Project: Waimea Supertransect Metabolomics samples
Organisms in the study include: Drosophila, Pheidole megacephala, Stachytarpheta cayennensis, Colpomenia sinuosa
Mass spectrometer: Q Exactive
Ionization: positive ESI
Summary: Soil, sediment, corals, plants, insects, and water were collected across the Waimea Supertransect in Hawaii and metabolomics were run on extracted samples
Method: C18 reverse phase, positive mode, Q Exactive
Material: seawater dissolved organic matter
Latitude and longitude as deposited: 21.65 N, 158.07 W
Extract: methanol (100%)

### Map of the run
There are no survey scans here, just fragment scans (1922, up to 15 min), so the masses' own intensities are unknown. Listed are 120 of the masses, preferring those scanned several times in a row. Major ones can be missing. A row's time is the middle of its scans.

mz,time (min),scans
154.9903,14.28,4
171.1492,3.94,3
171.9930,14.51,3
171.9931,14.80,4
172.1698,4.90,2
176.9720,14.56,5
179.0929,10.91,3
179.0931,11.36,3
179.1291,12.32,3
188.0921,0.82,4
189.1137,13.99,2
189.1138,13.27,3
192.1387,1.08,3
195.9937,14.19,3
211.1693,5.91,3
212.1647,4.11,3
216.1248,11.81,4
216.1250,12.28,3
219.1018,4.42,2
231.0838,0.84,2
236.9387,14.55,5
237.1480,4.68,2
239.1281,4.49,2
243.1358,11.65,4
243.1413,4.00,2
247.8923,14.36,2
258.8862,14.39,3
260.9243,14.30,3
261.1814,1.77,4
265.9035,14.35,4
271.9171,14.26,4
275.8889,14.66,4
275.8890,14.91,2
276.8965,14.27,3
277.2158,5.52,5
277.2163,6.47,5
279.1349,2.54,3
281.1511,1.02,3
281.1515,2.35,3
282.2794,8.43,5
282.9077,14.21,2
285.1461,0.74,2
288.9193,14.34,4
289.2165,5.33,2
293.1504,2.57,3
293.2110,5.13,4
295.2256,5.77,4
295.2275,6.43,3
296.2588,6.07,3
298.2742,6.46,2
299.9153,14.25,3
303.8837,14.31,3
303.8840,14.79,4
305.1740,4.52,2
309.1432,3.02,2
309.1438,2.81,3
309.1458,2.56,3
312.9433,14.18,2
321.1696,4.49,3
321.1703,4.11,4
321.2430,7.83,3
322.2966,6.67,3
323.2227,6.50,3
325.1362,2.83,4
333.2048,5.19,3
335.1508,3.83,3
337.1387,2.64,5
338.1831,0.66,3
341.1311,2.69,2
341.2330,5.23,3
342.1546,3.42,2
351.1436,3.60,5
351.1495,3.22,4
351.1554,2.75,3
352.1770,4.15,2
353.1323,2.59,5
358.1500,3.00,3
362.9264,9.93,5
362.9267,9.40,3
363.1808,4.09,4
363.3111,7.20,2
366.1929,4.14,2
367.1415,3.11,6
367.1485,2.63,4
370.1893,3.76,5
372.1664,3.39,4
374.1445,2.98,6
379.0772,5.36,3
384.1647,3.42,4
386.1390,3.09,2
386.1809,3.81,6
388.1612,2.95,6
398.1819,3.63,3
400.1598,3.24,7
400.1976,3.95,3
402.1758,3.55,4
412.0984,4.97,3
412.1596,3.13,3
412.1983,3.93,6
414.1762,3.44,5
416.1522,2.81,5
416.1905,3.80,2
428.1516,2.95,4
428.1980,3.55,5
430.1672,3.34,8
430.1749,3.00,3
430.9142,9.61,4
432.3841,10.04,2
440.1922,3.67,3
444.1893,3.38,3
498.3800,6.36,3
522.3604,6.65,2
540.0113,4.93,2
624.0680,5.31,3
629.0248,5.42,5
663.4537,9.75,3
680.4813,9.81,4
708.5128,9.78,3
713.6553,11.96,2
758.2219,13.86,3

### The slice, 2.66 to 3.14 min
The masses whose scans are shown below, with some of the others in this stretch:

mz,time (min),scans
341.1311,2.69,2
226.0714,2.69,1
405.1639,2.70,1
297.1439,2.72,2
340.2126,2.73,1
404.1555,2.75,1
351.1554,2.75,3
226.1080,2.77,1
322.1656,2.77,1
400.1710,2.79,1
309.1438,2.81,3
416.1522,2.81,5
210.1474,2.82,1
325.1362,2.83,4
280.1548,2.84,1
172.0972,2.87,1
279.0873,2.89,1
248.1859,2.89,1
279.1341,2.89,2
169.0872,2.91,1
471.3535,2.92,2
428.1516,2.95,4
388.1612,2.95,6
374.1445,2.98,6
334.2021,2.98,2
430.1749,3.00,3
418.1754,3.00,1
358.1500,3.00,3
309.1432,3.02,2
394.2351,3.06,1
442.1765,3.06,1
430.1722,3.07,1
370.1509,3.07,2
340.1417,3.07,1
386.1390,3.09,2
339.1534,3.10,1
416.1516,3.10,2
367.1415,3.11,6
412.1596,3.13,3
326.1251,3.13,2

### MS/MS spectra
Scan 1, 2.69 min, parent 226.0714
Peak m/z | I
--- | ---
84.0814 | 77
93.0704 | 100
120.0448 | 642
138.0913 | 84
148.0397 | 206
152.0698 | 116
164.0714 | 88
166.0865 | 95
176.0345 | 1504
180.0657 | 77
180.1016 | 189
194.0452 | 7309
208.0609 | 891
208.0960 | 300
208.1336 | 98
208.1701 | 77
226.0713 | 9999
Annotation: Likely formula C10H11NO5 ([M+H]+, ion C10H12NO5+).
Peaks:
226.0713: C10H12NO5+ precursor
208.0609: C10H10NO4+ loss of H2O
194.0452: C9H8NO4+ loss of CH4O
176.0345: C9H6NO3+
120.0448: C7H6NO+

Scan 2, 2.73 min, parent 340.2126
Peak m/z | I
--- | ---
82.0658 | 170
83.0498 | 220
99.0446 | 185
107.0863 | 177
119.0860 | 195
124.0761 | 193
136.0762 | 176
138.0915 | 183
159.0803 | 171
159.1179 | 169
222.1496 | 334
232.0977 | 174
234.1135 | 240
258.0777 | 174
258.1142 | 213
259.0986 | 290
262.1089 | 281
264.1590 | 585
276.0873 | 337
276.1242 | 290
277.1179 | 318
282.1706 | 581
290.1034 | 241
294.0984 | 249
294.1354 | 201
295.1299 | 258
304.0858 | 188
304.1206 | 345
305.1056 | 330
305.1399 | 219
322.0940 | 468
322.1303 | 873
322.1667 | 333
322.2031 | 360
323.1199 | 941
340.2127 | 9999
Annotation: Losses from the precursor: H2O to 322.2031. Low-mass fragments fit 159.1179 C12H15+, 136.0762 C8H10NO+, 124.0761 C7H10NO+, 119.0860 C9H11+, 107.0863 C8H11+, 99.0446 C5H7O2+, 83.0498 C5H7O+, 82.0658 C5H8N+.

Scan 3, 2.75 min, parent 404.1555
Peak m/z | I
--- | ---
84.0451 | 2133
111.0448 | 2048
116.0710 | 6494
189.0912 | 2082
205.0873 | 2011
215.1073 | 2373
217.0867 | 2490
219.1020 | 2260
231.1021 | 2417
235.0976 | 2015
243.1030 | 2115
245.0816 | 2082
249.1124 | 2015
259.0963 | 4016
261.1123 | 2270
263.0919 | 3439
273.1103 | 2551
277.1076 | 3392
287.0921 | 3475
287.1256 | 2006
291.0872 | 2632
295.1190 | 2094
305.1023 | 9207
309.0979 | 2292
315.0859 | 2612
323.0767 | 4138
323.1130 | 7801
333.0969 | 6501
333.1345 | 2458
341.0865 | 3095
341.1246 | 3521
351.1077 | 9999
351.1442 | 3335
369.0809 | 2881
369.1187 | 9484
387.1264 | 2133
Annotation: Ion formula C17H26NO10+; adduct and structure open.
Peaks:
369.1187: C17H21O9+ loss of H2O + NH3
351.1077: C17H19O8+ loss of 2 H2O + NH3
341.1246: C16H21O8+ loss of CH5NO2
323.1130: C16H19O7+
323.0767: C15H15O8+
309.0979: C15H17O7+
305.1023: C16H17O6+
295.1190: C15H19O6+
291.0872: C15H15O6+
287.0921: C16H15O5+
277.1076: C15H17O5+
263.0919: C14H15O5+
261.1123: C15H17O4+
249.1124: C14H17O4+
245.0816: C14H13O4+
243.1030: C15H15O3+
235.0976: C13H15O4+
231.1021: C14H15O3+
219.1020: C13H15O3+
217.0867: C13H13O3+
215.1073: C14H15O2+
205.0873: C12H13O3+
189.0912: C12H13O2+
111.0448: C6H7O2+

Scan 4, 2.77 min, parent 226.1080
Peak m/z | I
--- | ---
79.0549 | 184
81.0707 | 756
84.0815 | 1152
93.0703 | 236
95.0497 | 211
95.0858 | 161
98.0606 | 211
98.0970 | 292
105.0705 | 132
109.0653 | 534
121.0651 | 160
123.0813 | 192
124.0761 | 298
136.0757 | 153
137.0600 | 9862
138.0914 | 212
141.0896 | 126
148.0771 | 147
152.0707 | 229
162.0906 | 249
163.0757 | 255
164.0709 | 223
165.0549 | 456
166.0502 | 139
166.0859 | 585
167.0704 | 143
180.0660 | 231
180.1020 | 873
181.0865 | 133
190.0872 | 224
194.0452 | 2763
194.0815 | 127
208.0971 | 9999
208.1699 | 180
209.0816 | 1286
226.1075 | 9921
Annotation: Likely formula C11H15NO4 ([M+H]+, ion C11H16NO4+).
Peaks:
226.1075: C11H16NO4+ precursor
209.0816: C11H13O4+ loss of NH3
208.0971: C11H14NO3+ loss of H2O
180.1020: C10H14NO2+ loss of CH2O2
165.0549: C9H9O3+ loss of C2H7NO
137.0600: C8H9O2+ loss of C3H7NO2
109.0653: C7H9O+
84.0815: C5H10N+
81.0707: C6H9+

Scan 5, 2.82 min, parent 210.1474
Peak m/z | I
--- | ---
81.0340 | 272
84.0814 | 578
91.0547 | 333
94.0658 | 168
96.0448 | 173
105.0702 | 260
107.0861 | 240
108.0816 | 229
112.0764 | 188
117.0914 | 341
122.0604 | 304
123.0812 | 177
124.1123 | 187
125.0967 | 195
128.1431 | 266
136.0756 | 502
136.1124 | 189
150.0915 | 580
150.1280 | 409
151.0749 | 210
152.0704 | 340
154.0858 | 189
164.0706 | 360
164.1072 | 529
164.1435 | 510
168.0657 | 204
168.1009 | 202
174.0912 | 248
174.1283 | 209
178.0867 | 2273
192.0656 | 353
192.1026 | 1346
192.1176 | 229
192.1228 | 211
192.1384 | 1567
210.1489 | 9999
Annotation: Losses from the precursor: H2O to 192.1384, CH2O2 to 164.1435, C2H6O to 164.1072, C2H4O2 to 150.1280. Low-mass fragments fit 164.1435 C11H18N+, 150.1280 C10H16N+, 136.1124 C9H14N+, 125.0967 C8H13O+, 124.1123 C8H14N+, 122.0604 C7H8NO+, 117.0914 C6H13O2+, 107.0861 C8H11+, 105.0702 C8H9+, 96.0448 C5H6NO+, 91.0547 C7H7+, 84.0814 C5H10N+, 81.0340 C5H5O+.

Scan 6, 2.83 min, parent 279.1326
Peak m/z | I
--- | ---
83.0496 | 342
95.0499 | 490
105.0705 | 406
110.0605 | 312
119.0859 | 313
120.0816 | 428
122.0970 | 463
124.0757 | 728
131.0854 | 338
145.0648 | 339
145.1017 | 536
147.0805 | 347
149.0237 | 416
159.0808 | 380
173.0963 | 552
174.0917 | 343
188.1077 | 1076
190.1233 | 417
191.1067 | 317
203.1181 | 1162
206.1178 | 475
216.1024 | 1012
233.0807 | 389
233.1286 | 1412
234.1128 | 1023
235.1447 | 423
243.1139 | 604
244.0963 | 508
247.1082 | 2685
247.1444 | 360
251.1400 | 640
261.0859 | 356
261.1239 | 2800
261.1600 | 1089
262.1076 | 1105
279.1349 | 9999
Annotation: Ion formula C14H19N2O4+; adduct and structure open.
Peaks:
279.1349: C14H19N2O4+ precursor
262.1076: C14H16NO4+ loss of NH3
261.1239: C14H17N2O3+ loss of H2O
251.1400: C13H19N2O3+ loss of CO
247.1082: C13H15N2O3+ loss of CH4O
243.1139: C14H15N2O2+ loss of 2 H2O
235.1447: C13H19N2O2+ loss of CO2
234.1128: C13H16NO3+ loss of CH3NO
233.1286: C13H17N2O2+ loss of CH2O2
216.1024: C13H14NO2+ loss of CH5NO2
206.1178: C12H16NO2+ loss of C2H3NO2
203.1181: C12H15N2O+ loss of C2H4O3
191.1067: C12H15O2+ loss of C2H4N2O2
190.1233: C12H16NO+ loss of C2H3NO3
188.1077: C12H14NO+ loss of C2H5NO3
174.0917: C11H12NO+
173.0963: C12H13O+
159.0808: C11H11O+
149.0237: C8H5O3+
147.0805: C10H11O+
145.1017: C11H13+
145.0648: C10H9O+
131.0854: C10H11+
124.0757: C7H10NO+
122.0970: C8H12N+
120.0816: C8H10N+
119.0859: C9H11+
110.0605: C6H8NO+
105.0705: C8H9+
95.0499: C6H7O+
83.0496: C5H7O+

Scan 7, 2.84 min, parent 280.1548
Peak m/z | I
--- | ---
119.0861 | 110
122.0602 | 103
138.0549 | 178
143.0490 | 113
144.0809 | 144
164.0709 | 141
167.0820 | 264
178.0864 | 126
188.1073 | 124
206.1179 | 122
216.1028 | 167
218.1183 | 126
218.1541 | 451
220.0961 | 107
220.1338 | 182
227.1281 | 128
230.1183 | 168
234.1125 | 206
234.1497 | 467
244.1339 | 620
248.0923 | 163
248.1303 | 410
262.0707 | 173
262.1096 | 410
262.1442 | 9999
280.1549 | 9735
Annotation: Ion formula C15H22NO4+; adduct and structure open.
Peaks:
280.1549: C15H22NO4+ precursor
262.1442: C15H20NO3+ loss of H2O
248.1303: C14H18NO3+ loss of CH4O
244.1339: C15H18NO2+ loss of 2 H2O
234.1497: C14H20NO2+ loss of CH2O2
218.1541: C14H20NO+ loss of CH2O3

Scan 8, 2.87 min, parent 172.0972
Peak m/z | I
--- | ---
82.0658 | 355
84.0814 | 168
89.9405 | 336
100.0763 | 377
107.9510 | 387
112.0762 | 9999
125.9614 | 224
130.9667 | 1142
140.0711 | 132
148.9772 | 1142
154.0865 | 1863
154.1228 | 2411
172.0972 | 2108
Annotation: Likely formula C8H13NO3 ([M+H]+, ion C8H14NO3+).
Peaks:
172.0972: C8H14NO3+ precursor
154.0865: C8H12NO2+ loss of H2O
112.0762: C6H10NO+ loss of C2H4O2

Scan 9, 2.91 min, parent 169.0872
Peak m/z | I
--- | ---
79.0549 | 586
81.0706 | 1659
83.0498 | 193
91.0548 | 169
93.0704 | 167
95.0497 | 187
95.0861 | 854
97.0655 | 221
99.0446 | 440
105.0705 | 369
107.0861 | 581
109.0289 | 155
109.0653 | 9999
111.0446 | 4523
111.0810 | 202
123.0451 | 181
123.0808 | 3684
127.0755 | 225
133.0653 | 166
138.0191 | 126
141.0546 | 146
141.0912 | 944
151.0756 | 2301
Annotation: Losses from the precursor: C2H4O2 to 109.0653. Low-mass fragments fit 123.0808 C8H11O+, 111.0446 C6H7O2+, 109.0653 C7H9O+, 107.0861 C8H11+, 95.0861 C7H11+, 81.0706 C6H9+, 79.0549 C6H7+.

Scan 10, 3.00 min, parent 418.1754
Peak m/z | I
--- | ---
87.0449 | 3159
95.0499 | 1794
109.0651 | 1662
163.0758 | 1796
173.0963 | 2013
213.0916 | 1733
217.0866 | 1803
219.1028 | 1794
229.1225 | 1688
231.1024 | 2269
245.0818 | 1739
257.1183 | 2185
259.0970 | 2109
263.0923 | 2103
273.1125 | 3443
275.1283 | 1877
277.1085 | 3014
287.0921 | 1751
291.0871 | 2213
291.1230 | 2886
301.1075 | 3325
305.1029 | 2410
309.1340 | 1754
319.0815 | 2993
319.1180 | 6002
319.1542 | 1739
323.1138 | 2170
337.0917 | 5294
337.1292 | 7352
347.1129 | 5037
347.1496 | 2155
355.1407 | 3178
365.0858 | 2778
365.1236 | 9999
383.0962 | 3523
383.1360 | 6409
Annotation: Low-mass fragments fit 109.0651 C7H9O+, 95.0499 C6H7O+, 87.0449 C4H7O2+.

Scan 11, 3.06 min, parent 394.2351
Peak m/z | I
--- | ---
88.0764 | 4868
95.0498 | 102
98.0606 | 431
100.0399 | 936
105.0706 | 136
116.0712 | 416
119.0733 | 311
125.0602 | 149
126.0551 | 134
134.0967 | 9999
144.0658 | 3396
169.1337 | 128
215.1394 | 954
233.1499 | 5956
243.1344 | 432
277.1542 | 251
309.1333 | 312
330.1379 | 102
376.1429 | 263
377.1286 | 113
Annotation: Tentative composition C20H32N3O5+.
Peaks:
243.1344: C11H19N2O4+
233.1499: C10H21N2O4+
215.1394: C10H19N2O3+
144.0658: C6H10NO3+
134.0967: C9H12N+
116.0712: C5H10NO2+
100.0399: C4H6NO2+
98.0606: C5H8NO+
88.0764: C4H10NO+

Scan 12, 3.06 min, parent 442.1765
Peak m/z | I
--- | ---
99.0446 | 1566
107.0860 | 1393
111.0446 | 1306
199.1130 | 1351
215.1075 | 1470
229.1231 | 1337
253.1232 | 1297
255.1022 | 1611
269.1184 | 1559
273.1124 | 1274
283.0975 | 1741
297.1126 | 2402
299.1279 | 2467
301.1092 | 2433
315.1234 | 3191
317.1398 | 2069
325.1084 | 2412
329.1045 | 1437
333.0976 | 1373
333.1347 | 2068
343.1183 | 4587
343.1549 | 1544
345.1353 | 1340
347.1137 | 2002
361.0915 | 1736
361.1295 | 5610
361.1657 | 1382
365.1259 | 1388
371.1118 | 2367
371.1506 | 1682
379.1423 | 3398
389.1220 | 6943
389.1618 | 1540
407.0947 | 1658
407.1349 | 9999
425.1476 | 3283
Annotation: Low-mass fragments fit 111.0446 C6H7O2+, 107.0860 C8H11+, 99.0446 C5H7O2+.

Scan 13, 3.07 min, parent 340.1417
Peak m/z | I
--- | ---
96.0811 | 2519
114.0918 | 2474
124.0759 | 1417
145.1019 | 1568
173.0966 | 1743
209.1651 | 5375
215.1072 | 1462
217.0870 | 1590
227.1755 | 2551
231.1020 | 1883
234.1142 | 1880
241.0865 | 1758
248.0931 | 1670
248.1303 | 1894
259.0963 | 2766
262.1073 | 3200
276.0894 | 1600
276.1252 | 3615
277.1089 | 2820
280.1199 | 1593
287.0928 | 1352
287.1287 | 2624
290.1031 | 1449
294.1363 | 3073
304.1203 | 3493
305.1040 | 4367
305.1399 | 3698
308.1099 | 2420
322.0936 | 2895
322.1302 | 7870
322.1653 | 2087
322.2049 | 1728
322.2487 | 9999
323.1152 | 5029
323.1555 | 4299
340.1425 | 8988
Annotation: Losses from the precursor: NH3 to 323.1152, CH2O2 to 294.1363. Low-mass fragments fit 145.1019 C11H13+, 114.0918 C6H12NO+, 96.0811 C6H10N+.

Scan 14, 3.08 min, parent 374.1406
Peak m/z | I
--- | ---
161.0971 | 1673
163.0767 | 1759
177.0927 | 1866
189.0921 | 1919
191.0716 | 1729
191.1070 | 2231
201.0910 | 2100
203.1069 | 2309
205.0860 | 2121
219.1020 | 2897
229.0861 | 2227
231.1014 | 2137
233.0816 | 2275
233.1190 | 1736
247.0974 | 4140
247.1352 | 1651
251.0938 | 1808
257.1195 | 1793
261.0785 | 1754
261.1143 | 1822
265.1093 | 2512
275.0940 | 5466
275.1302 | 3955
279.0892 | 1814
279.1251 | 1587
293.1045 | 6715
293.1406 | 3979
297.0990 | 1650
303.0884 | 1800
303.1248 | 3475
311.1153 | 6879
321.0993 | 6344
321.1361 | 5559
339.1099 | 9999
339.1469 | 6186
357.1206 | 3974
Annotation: Likely calcium adduct ion: CaC16H29NO4Cl+.

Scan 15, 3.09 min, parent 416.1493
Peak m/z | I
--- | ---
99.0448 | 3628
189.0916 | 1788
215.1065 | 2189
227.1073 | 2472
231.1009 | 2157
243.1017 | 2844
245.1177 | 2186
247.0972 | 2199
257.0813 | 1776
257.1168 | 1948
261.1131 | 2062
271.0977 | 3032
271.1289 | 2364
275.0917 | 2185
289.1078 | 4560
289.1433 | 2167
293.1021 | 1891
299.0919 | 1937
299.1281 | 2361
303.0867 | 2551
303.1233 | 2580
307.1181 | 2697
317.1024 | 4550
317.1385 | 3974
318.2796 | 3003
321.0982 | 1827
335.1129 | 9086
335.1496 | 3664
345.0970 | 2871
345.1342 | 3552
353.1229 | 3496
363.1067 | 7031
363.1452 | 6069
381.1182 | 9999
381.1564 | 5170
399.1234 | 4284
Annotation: Losses from the precursor: NH3 to 399.1234. Low-mass fragments fit 99.0448 C5H7O2+.

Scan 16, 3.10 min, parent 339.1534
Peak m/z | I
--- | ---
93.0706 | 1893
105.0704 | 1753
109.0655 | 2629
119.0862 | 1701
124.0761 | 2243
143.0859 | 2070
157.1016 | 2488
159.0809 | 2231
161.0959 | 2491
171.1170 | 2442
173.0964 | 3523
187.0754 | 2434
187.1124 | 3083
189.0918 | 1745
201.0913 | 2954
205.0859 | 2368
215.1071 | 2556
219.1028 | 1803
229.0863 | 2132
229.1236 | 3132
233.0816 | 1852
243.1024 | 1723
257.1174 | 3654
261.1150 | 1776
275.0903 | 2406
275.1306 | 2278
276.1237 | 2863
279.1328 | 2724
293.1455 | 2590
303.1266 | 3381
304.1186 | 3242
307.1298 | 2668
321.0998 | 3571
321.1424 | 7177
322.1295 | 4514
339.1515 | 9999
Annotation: Likely calcium adduct ion: CaC11H29N3O4S+.

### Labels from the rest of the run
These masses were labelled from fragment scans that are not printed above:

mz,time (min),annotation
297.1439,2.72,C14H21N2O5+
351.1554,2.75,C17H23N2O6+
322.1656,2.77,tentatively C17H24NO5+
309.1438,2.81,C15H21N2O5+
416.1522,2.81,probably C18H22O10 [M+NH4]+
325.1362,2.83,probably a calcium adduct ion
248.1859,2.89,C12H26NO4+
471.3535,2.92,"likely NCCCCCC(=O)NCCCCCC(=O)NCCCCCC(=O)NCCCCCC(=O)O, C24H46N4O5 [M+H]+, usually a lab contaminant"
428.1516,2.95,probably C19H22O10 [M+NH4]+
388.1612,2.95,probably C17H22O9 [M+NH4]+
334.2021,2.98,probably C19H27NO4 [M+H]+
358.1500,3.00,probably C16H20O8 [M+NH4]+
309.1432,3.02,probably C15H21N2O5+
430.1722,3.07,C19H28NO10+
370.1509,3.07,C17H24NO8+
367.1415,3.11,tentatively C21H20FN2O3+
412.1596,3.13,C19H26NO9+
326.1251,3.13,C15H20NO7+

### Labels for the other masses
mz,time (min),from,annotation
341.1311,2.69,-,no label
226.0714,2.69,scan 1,probably C10H11NO5 [M+H]+
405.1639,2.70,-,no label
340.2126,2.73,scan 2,no label
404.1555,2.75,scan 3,C17H26NO10+
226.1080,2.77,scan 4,probably C11H15NO4 [M+H]+
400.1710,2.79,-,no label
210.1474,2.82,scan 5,no label
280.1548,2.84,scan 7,C15H22NO4+
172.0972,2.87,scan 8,probably C8H13NO3 [M+H]+
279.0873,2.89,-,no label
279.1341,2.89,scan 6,C14H19N2O4+
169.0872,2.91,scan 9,no label
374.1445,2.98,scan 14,probably a calcium adduct ion
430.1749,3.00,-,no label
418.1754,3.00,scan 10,no label
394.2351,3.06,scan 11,tentatively C20H32N3O5+
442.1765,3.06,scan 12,no label
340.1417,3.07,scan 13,no label
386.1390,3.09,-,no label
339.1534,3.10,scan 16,probably a calcium adduct ion
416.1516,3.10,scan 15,no label